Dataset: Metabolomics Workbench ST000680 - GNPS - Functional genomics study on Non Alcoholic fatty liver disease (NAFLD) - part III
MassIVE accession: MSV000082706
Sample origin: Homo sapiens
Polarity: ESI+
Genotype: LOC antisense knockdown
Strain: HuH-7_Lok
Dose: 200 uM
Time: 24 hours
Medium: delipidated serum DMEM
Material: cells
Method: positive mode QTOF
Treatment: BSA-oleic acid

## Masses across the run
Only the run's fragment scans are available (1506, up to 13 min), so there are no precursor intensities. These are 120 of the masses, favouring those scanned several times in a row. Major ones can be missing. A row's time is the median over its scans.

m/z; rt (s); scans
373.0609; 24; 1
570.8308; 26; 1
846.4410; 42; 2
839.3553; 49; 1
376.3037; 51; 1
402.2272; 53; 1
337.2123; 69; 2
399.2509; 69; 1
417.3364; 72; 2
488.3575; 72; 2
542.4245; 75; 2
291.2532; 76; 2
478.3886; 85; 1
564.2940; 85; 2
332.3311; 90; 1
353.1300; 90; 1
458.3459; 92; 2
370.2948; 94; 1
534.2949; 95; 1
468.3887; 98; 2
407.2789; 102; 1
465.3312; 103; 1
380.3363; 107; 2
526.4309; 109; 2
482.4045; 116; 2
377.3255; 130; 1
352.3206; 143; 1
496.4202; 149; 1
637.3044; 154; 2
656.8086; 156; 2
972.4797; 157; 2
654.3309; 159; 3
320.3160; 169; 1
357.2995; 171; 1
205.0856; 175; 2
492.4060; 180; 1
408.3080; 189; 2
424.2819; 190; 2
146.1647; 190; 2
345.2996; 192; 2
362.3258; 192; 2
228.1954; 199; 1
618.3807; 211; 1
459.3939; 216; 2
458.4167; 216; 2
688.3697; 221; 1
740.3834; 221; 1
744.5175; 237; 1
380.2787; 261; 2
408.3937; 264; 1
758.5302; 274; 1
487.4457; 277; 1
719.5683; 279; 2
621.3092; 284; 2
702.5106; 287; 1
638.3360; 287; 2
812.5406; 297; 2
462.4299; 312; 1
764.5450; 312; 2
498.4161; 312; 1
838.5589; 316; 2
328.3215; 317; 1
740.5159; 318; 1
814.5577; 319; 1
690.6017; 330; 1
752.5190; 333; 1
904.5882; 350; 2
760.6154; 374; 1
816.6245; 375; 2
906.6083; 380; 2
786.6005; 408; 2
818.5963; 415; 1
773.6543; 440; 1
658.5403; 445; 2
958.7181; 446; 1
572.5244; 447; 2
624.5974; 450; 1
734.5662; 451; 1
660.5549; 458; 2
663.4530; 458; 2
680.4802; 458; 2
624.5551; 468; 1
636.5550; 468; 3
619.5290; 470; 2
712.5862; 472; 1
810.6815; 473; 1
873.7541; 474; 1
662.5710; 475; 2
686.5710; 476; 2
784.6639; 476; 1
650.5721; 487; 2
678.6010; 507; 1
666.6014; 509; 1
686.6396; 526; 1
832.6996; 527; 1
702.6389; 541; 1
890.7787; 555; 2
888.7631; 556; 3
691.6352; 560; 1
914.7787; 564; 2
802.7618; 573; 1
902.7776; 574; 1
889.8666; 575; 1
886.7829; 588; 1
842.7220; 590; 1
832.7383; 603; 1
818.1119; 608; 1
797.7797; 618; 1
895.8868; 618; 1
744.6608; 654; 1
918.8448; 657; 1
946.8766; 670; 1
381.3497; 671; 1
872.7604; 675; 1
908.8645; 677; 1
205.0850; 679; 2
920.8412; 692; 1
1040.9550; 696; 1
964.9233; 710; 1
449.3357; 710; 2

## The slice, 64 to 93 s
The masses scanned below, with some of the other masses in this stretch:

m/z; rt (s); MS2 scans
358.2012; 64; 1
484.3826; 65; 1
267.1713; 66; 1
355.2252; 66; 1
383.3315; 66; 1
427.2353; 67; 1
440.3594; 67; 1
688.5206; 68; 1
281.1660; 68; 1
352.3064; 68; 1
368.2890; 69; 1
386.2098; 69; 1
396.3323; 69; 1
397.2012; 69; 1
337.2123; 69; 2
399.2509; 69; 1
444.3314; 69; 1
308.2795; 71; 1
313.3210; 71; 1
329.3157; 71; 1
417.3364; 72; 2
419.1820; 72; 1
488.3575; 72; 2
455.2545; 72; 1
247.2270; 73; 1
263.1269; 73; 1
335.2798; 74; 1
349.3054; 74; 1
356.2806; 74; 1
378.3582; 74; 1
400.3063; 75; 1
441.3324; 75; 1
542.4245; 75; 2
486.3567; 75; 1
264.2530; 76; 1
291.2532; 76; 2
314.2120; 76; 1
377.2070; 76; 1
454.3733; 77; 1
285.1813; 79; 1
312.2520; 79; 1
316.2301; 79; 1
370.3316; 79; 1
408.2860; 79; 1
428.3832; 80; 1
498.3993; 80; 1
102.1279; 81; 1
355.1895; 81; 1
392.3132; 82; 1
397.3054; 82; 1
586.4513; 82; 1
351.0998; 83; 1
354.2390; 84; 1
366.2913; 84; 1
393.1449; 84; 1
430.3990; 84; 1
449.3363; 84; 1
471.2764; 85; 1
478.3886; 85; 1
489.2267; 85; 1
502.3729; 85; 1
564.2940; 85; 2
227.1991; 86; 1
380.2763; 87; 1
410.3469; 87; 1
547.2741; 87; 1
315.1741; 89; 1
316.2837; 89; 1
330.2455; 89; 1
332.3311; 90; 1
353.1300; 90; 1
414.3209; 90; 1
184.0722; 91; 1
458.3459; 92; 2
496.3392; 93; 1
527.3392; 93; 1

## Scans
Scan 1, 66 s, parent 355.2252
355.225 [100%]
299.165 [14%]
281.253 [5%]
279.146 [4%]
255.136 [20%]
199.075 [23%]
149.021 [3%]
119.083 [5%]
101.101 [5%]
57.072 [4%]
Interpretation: Tentative composition C16H36O6P+. This scan alone may not settle the call.

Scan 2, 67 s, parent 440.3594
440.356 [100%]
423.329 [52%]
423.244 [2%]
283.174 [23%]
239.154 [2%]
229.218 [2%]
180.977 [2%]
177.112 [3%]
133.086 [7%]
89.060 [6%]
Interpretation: Tentatively CCCCCCCCCCOCCOCCOCCOCCOCCOCCO or a related isomer (C22H46O7, [M+NH4]+). Likely class: Organooxygen compounds.
Peak assignments:
- 440.356 precursor
- 423.329 C22H47O7+ (NH3 lost)
- 283.174 C12H27O7+
- 177.112 C8H17O4+
- 133.086 C6H13O3+
- 89.060 C4H9O2+

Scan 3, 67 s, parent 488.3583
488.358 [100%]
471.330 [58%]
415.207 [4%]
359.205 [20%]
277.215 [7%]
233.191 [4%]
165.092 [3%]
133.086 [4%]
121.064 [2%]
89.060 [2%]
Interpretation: Likely CC(C)(C)CC(C)(C)c1ccc(OCCOCCOCCOCCOCCOCCO)cc1 (C26H46O7, [M+NH4]+). Likely class: Benzene and substituted derivatives.
Peak assignments:
- 488.358 precursor
- 471.330 C26H47O7+ (NH3 lost)
- 359.205 C18H31O7+
- 233.191 C16H25O+
Ranked candidates for C26H46O7 [M+NH4]+:
- CC(C)(C)CC(C)(C)c1ccc(OCCOCCOCCOCCOCCOCCO)cc1: 0.78
- not listed: 0.22

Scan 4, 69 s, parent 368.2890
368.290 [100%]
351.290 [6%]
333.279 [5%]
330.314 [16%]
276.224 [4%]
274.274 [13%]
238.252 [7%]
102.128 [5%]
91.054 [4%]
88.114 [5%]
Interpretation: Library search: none. Formula: undetermined. Fragments with one fitting formula: 102.128 C6H16N+, 91.054 C7H7+. Commonly read as 91.054 (benzyl or tropylium), though other structures fit.

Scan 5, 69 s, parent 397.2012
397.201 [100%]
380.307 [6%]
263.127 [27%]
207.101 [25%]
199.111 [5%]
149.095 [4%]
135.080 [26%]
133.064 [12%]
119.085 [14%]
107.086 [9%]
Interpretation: Tentative composition C24H29O5+.
Peak assignments:
- 397.201 precursor
- 263.127 C15H19O4+
- 207.101 C12H15O3+
- 199.111 C14H15O+
- 149.095 C10H13O+
- 135.080 C9H11O+
- 133.064 C9H9O+
- 119.085 C9H11+
- 107.086 C8H11+
Ranked candidates for C24H30O6 [M+H-H2O]+:
- Dimethyldibenzylidene sorbitol, Cc1ccc(C2OC3COC(c4ccc(C)c(C)c4)OC3C(C(O)CO)O2)cc1C: 0.10
- Cc1cc(C)cc(C2OC3COC(c4cc(C)cc(C)c4)OC3C(C(O)CO)O2)c1: 0.03
- not listed: 0.87

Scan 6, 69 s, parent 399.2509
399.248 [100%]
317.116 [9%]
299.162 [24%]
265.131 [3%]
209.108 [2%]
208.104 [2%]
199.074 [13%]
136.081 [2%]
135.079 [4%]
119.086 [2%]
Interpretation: Likely Tri(butoxyethyl)phosphate, CCCCOCCOP(=O)(OCCOCCCC)OCCOCCCC (C18H39O7P, [M+H]+). Likely class: Organic phosphoric acids and derivatives.
Peak assignments:
- 399.248 precursor
- 299.162 C12H28O6P+
- 119.086 C9H11+
Ranked candidates for C18H39O7P [M+H]+:
- Tri(butoxyethyl)phosphate, CCCCOCCOP(=O)(OCCOCCCC)OCCOCCCC: 0.82
- not listed: 0.18

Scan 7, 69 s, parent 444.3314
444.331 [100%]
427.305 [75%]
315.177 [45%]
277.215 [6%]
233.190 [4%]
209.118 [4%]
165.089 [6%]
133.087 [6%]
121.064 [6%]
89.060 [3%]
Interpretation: Tentatively CC(C)(C)CC(C)(C)c1ccc(OCCOCCOCCOCCOCCO)cc1 (C24H42O6, [M+NH4]+). Likely class: Benzene and substituted derivatives. This scan alone may not settle the call.
Peak assignments:
- 444.331 precursor
- 427.305 C24H43O6+ (NH3 lost)
- 233.190 C16H25O+
- 209.118 C12H17O3+
- 121.064 C8H9O+
Ranked candidates for C24H42O6 [M+NH4]+:
- CC(C)(C)CC(C)(C)c1ccc(OCCOCCOCCOCCOCCO)cc1: 0.69
- CCCCCC(C)(C)c1ccc(OCCOCCOCCOCCOCCO)cc1: 0.03
- not listed: 0.28

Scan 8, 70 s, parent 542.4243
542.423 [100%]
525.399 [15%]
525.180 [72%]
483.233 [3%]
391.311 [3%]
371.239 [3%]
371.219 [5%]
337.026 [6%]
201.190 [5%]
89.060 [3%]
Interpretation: Tentative composition C27H60NO9+. This scan alone may not settle the call.

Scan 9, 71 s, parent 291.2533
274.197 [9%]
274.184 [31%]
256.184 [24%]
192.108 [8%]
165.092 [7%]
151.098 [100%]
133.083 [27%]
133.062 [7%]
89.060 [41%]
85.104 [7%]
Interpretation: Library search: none. Formula: undetermined. Fragments with one fitting formula: 89.060 C4H9O2+. Commonly read as 89.060 (polyethylene glycol unit), though other structures fit.

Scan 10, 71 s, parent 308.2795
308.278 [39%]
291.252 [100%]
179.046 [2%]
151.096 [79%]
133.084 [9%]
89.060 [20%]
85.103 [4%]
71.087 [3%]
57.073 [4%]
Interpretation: Tentative composition C16H38NO4+.
Peak assignments:
- 308.278 precursor
- 291.252 C16H35O4+ (NH3 lost)
- 151.096 C6H15O4+
Ranked candidates for C16H34O4 [M+NH4]+:
- 2-[2-(2-decoxyethoxy)ethoxy]ethanol, CCCCCCCCCCOCCOCCOCCO: 0.20
- 2-[2-[2-(3-methylnonoxy)ethoxy]ethoxy]ethanol, CCCCCCC(C)CCOCCOCCOCCO: 0.04
- 2-[2-[2-(8-methylnonoxy)ethoxy]ethoxy]ethanol, CC(C)CCCCCCCOCCOCCOCCO: 0.04
- 2-[2-[2-(2-methylnonoxy)ethoxy]ethoxy]ethanol, CCCCCCCC(C)COCCOCCOCCO: 0.03
- not listed: 0.69

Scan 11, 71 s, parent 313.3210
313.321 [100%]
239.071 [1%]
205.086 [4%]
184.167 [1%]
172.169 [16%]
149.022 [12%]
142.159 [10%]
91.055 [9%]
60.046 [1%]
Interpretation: Ion C19H41N2O+, likely [M+H]+ of C19H40N2O; structure open. Likely class: Carboxylic acids and derivatives.
Peak assignments:
- 313.321 precursor
- 172.169 C10H22NO+
- 142.159 C9H20N+
- 91.055 C7H7+

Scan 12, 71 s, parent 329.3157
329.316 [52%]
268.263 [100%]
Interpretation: Tentatively N,N-dimethyl-3-(tetradecanoylamino)propan-1-amine oxide, CCCCCCCCCCCCCC(=O)NCCC[N+](C)(C)[O-] or a related isomer (C19H40N2O2, [M+H]+). Likely class: Fatty Acyls. This scan alone may not settle the call.
Peak assignments:
- 329.316 precursor
- 268.263 C17H34NO+ (C2H7NO lost)

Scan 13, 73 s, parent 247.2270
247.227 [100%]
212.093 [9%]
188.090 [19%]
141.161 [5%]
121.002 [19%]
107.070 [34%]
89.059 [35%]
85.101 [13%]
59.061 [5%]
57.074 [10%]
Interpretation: Ion C14H31O3+, likely [M+H]+ of C14H30O3; structure open.
Peak assignments:
- 247.227 precursor
- 107.070 C4H11O3+
- 85.101 C6H13+
Ranked candidates for C14H30O3 [M+H]+:
- 2-[2-(8-methylnonoxy)ethoxy]ethanol, CC(C)CCCCCCCOCCOCCO: 0.25
- 2-(2-decoxyethoxy)ethanol, CCCCCCCCCCOCCOCCO: 0.16
- 2-[2-(2-methylnonoxy)ethoxy]ethanol, CCCCCCCC(C)COCCOCCO: 0.07
- 2-[2-(3-methylnonoxy)ethoxy]ethanol, CCCCCCC(C)CCOCCOCCO: 0.04
- 2-(2-decan-2-yloxyethoxy)ethanol, CCCCCCCCC(C)OCCOCCO: 0.03
- not listed: 0.45

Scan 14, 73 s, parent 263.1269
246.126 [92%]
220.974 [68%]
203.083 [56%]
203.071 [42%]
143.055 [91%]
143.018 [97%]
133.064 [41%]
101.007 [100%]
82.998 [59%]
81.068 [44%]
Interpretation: Tentative composition C15H19O4+. This scan alone may not settle the call.

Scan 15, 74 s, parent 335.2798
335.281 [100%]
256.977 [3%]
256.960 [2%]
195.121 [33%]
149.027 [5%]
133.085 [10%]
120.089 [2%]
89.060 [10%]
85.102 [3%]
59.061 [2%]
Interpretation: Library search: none. Formula: undetermined. Fragments with one fitting formula: 89.060 C4H9O2+, 85.102 C6H13+. Commonly read as 89.060 (polyethylene glycol unit), though other structures fit.

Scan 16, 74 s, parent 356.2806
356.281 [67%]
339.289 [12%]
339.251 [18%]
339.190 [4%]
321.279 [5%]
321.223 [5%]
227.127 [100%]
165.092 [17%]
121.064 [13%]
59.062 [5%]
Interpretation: Tentative composition C20H38NO4+. This scan alone may not settle the call.
Peak assignments:
- 356.281 precursor
- 339.251 C20H35O4+ (NH3 lost)
- 227.127 C12H19O4+
- 121.064 C8H9O+

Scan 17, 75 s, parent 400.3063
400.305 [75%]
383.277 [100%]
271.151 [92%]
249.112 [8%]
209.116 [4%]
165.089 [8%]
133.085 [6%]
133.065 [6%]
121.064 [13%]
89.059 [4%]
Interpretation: The ion is C22H42NO5+. This scan alone may not settle the call.

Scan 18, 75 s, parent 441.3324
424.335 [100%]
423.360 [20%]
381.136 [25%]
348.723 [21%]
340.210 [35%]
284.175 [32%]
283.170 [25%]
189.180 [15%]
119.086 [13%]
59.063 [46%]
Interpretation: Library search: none. Formula: undetermined. Fragments with one fitting formula: 119.086 C9H11+.

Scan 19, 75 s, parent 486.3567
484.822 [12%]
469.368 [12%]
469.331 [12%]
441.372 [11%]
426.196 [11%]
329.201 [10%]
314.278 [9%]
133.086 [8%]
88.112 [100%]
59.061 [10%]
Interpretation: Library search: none. Tentative formulas, best first: C31H44N5+, score 0.15. Losses from the precursor: NH3 to 469.331. Fragments with one fitting formula: 133.086 C6H13O3+, 88.112 C5H14N+, 59.061 C2H7N2+.

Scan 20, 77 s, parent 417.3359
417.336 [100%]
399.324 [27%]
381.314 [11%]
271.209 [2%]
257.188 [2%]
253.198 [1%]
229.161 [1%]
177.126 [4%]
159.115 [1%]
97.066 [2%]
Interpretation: Tentative composition C27H45O3+. This scan alone may not settle the call.
Peak assignments:
- 417.336 precursor
- 399.324 C27H43O2+ (H2O lost)
- 381.314 C27H41O+ (2 H2O lost)
Ranked candidates for C27H44O3 [M+H]+:
- Calcitriol, C=C1C(=CC=C2CCCC3(C)C2CCC3C(C)CCCC(C)(C)O)CC(O)CC1O: 0.18
- Secalciferol, C=C1CCC(O)CC1=CC=C1CCCC2(C)C1CCC2C(C)CCC(O)C(C)(C)O: 0.12
- epoxy-7alpha-hydroxycholesterol, CC(CCC1OC1(C)C)C1CCC2C3C(O)C=C4CC(O)CCC4(C)C3CCC12C: 0.11
- Tacalcitol, C=C1C(=CC=C2CCCC3(C)C2CCC3C(C)CCC(O)C(C)C)CC(O)CC1O: 0.06
- not listed: 0.53

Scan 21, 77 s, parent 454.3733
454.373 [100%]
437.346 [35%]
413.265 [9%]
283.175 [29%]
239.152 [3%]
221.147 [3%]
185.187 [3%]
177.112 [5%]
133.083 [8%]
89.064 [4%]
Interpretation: Ion C23H52NO7+, likely [M+NH4]+ of C23H48O7; structure open. Likely class: Organooxygen compounds. This scan alone may not settle the call.
Peak assignments:
- 454.373 precursor
- 437.346 C23H49O7+ (NH3 lost)
- 283.175 C12H27O7+
- 177.112 C8H17O4+
Ranked candidates for C23H48O7 [M+NH4]+:
- CCCCCCCCCCCOCCOCCOCCOCCOCCOCCO: 0.34
- CCCCCCCCCCOCCOCCOCCOCCOCCOCCOC: 0.17
- not listed: 0.49

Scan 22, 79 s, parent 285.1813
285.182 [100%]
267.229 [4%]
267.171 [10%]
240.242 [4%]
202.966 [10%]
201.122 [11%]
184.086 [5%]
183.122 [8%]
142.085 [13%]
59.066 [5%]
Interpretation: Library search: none. Formula: undetermined. Losses from the precursor: H2O to 267.171.

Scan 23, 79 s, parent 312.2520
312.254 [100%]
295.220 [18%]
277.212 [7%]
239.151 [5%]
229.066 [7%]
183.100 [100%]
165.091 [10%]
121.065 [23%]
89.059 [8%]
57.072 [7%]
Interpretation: Tentatively NP-40, CC(C)(C)CC(C)(C)c1ccc(OCCOCCO)cc1 (C18H30O3, [M+NH4]+).
Peak assignments:
- 312.254 precursor
- 183.100 C10H15O3+
- 165.091 C10H13O2+
- 121.065 C8H9O+
Ranked candidates for C18H30O3 [M+NH4]+:
- NP-40, CC(C)(C)CC(C)(C)c1ccc(OCCOCCO)cc1: 0.55
- not listed: 0.45

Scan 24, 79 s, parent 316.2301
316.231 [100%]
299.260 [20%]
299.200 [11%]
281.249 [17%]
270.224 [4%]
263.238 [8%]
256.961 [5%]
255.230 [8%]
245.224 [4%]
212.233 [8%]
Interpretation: Tentative composition C17H34NO2S+. This scan alone may not settle the call.

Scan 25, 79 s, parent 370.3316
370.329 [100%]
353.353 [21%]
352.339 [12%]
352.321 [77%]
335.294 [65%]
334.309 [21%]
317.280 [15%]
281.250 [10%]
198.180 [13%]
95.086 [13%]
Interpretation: Tentative composition C22H44NO3+. This scan alone may not settle the call.
Peak assignments:
- 370.329 precursor
- 352.321 C22H42NO2+ (H2O lost)
- 335.294 C22H39O2+ (H2O + NH3 lost)
- 334.309 C22H40NO+ (2 H2O lost)
- 95.086 C7H11+

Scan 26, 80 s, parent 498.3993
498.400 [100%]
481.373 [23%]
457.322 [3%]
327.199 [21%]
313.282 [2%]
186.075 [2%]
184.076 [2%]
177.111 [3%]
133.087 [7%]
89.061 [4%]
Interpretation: Ion C25H56NO8+, likely [M+NH4]+ of C25H52O8; structure open. Likely class: Organooxygen compounds.
Peak assignments:
- 498.400 precursor
- 481.373 C25H53O8+ (NH3 lost)
- 327.199 C14H31O8+
- 186.075 C8H12NO4+
- 133.087 C6H13O3+

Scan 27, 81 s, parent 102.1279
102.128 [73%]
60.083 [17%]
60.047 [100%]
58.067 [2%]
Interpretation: Tentative composition C6H16N+.

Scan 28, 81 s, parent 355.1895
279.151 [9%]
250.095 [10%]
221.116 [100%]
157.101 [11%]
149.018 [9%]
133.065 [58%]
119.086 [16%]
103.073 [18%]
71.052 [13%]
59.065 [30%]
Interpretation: Tentative composition C22H27O4+. This scan alone may not settle the call.
Peak assignments:
- 221.116 C13H17O3+
- 157.101 C12H13+
- 133.065 C9H9O+
- 119.086 C9H11+

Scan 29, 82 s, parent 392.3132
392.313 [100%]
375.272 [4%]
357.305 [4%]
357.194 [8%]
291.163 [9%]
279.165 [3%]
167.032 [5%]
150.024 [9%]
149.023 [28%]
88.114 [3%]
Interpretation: Tentative composition C22H43NNaO3+. Another ion of the same compound would help confirm this.

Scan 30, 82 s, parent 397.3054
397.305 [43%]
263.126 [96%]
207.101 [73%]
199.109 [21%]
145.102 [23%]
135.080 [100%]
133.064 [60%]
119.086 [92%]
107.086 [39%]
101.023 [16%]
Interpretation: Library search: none. Formula: undetermined. Fragments with one fitting formula: 119.086 C9H11+, 107.086 C8H11+, 101.023 C4H5O3+.

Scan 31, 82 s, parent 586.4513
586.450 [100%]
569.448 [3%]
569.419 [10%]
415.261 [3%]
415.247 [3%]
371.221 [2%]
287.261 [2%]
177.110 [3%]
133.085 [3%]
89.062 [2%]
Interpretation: The ion is C29H64NO10+. This scan alone may not settle the call.

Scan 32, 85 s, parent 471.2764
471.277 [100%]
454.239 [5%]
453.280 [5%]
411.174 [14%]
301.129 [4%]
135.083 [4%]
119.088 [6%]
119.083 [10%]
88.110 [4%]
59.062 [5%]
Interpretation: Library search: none. Formula: undetermined.

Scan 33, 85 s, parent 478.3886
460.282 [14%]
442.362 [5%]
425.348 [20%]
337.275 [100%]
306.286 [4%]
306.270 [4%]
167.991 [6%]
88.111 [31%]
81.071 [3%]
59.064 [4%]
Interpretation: Tentative composition C29H52NO4+. This scan alone may not settle the call.

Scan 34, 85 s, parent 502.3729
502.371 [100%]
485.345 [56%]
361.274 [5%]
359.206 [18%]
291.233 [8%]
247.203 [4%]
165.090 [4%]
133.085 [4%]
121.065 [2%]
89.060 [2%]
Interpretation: Ion C27H52NO7+, likely [M+NH4]+ of C27H48O7; structure open. Likely class: Benzene and substituted derivatives.
Peak assignments:
- 502.371 precursor
- 485.345 C27H49O7+ (NH3 lost)
- 359.206 C18H31O7+
- 165.090 C10H13O2+
- 121.065 C8H9O+
Ranked candidates for C27H48O7 [M+NH4]+:
- CCCCCCC(C)(C)c1ccc(OCCOCCOCCOCCOCCOCCO)cc1: 0.13
- CCCCCCCCCc1ccc(OCCOCCOCCOCCOCCOCCO)cc1: 0.12
- not listed: 0.75

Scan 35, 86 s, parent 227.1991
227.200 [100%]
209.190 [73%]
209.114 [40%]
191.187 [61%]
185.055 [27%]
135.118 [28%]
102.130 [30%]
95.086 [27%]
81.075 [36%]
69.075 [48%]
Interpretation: The ion is C14H27O2+. This scan alone may not settle the call.

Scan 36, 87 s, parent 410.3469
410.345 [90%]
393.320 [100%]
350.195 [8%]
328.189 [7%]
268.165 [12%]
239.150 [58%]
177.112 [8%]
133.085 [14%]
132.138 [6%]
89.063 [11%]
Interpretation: Tentatively 2-[2-[2-[2-(2-undecoxyethoxy)ethoxy]ethoxy]ethoxy]ethanol, CCCCCCCCCCCOCCOCCOCCOCCOCCO or a related isomer (C21H44O6, [M+NH4]+). Likely class: Organooxygen compounds.
Peak assignments:
- 410.345 precursor
- 393.320 C21H45O6+ (NH3 lost)
- 239.150 C10H23O6+

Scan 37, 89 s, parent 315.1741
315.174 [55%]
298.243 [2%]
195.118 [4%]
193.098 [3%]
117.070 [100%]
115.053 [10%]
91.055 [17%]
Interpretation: Tentative composition C23H23O+.
Peak assignments:
- 315.174 precursor
- 117.070 C9H9+
- 115.053 C9H7+
- 91.055 C7H7+

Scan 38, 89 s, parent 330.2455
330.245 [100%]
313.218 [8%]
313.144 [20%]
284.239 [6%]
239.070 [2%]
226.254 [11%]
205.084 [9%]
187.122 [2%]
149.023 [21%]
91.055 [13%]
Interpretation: Ion C18H36NO2S+, likely [M+H]+ of C18H35NO2S; structure open.

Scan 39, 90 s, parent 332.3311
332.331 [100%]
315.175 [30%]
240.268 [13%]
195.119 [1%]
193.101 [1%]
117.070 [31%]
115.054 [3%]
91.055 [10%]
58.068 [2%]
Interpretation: Benzyl-dimethyl-tetradecylammonium, CCCCCCCCCCCCCC[N+](C)(C)Cc1ccccc1 or a close isomer (C23H42N, [M]+). Likely class: Benzene and substituted derivatives.
Peak assignments:
- 332.331 precursor
- 240.268 C16H34N+ (C7H8 lost)
- 117.070 C9H9+
- 91.055 C7H7+

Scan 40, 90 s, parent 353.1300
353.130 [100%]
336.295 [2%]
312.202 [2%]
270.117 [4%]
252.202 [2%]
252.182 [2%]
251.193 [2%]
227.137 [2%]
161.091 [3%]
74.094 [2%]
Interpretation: Tentative composition C23H22KO+. Another ion of the same compound would help confirm this.

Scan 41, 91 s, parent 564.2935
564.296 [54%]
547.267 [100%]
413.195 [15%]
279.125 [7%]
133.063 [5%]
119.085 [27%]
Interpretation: Tentative composition C33H42NO7+.
Peak assignments:
- 564.296 precursor
- 547.267 C33H39O7+ (NH3 lost)
- 413.195 C24H29O6+
- 119.085 C9H11+

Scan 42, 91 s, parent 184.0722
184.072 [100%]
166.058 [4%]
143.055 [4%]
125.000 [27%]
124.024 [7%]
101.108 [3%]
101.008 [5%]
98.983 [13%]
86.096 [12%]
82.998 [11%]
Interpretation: The ion is C5H15NO4P+. May be an in-source fragment.
Peak assignments:
- 184.072 precursor
- 125.000 C2H6O4P+ (C3H9N lost)
- 98.983 H4O4P+ (C5H11N lost)
- 86.096 C5H12N+ (H3PO4 lost)

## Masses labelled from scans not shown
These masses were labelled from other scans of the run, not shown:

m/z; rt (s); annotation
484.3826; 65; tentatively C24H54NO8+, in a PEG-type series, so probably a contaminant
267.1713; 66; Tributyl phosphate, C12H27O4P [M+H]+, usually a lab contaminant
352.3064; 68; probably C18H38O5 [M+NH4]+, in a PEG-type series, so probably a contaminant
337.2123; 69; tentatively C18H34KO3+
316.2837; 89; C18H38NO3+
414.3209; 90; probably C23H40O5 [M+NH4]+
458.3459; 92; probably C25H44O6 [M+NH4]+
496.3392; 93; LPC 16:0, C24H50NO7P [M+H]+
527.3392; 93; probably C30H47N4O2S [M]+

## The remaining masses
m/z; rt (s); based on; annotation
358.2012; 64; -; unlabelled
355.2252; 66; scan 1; tentatively C16H36O6P+
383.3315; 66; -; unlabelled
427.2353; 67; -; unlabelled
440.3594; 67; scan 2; tentatively CCCCCCCCCCOCCOCCOCCOCCOCCOCCO or an isomer, C22H46O7 [M+NH4]+, usually a lab contaminant
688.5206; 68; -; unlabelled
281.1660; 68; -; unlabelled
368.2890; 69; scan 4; unlabelled
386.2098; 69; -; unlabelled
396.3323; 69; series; likely an ethoxylated polymer, in a series with steps of C2H4O
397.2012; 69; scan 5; tentatively C24H29O5+
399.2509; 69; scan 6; likely Tri(butoxyethyl)phosphate, C18H39O7P [M+H]+, usually a lab contaminant
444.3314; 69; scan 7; tentatively CC(C)(C)CC(C)(C)c1ccc(OCCOCCOCCOCCOCCO)cc1, C24H42O6 [M+NH4]+, usually a lab contaminant
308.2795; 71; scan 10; tentatively C16H38NO4+, in a PEG-type series, so probably a contaminant
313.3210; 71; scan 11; probably C19H40N2O [M+H]+
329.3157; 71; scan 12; tentatively N,N-dimethyl-3-(tetradecanoylamino)propan-1-amine oxide or an isomer, C19H40N2O2 [M+H]+, usually a lab contaminant
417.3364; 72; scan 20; tentatively C27H45O3+
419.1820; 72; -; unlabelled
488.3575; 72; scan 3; likely CC(C)(C)CC(C)(C)c1ccc(OCCOCCOCCOCCOCCOCCO)cc1, C26H46O7 [M+NH4]+, usually a lab contaminant
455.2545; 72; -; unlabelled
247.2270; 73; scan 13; probably C14H30O3 [M+H]+
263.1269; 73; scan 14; tentatively C15H19O4+
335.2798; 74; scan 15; unlabelled
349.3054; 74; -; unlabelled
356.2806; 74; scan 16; tentatively C20H38NO4+, in a PEG-type series, so probably a contaminant
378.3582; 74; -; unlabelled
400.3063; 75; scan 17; probably C22H42NO5+, in a PEG-type series, so probably a contaminant
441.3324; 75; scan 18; unlabelled
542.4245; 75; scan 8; tentatively C27H60NO9+, in a PEG-type series, so probably a contaminant
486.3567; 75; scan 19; unlabelled
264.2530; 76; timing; probably [M+NH4]+ of the molecule that gives 247.2270 (C14H30O3)
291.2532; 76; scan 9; unlabelled
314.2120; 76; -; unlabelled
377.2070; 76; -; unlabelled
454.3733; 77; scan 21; probably C23H48O7 [M+NH4]+, in a PEG-type series, so probably a contaminant
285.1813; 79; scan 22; unlabelled
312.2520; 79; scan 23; tentatively NP-40, C18H30O3 [M+NH4]+, usually a lab contaminant
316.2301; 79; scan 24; tentatively C17H34NO2S+
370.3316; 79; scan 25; tentatively C22H44NO3+
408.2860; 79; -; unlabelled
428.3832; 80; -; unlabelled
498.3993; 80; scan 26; probably C25H52O8 [M+NH4]+, in a PEG-type series, so probably a contaminant
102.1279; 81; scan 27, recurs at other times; tentatively C6H16N+ (perhaps background, or a peak's tail)
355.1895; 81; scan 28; tentatively C22H27O4+
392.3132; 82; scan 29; tentatively C22H43NNaO3+
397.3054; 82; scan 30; unlabelled
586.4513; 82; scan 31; probably C29H64NO10+, in a PEG-type series, so probably a contaminant
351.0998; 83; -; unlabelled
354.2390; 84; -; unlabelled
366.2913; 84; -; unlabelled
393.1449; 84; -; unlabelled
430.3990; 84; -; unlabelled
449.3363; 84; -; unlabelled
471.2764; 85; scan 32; unlabelled
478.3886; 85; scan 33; tentatively C29H52NO4+
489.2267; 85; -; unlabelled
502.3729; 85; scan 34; probably C27H48O7 [M+NH4]+
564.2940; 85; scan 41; tentatively C33H42NO7+
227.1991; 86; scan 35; probably C14H27O2+
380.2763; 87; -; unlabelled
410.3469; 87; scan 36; tentatively 2-[2-[2-[2-(2-undecoxyethoxy)ethoxy]ethoxy]ethoxy]ethanol or an isomer, C21H44O6 [M+NH4]+, usually a lab contaminant
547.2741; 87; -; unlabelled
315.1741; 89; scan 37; tentatively C23H23O+
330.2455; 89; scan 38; probably C18H35NO2S [M+H]+
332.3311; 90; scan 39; Benzyl-dimethyl-tetradecylammonium or an isomer, C23H42N [M]+, usually a lab contaminant
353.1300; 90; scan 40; tentatively C23H22KO+
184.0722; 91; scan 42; probably C5H15NO4P+

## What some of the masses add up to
- At 73 s, 2 masses probably come from one molecule, C14H30O3: 247.2270 [M+H]+ and 264.2530 [M+NH4]+.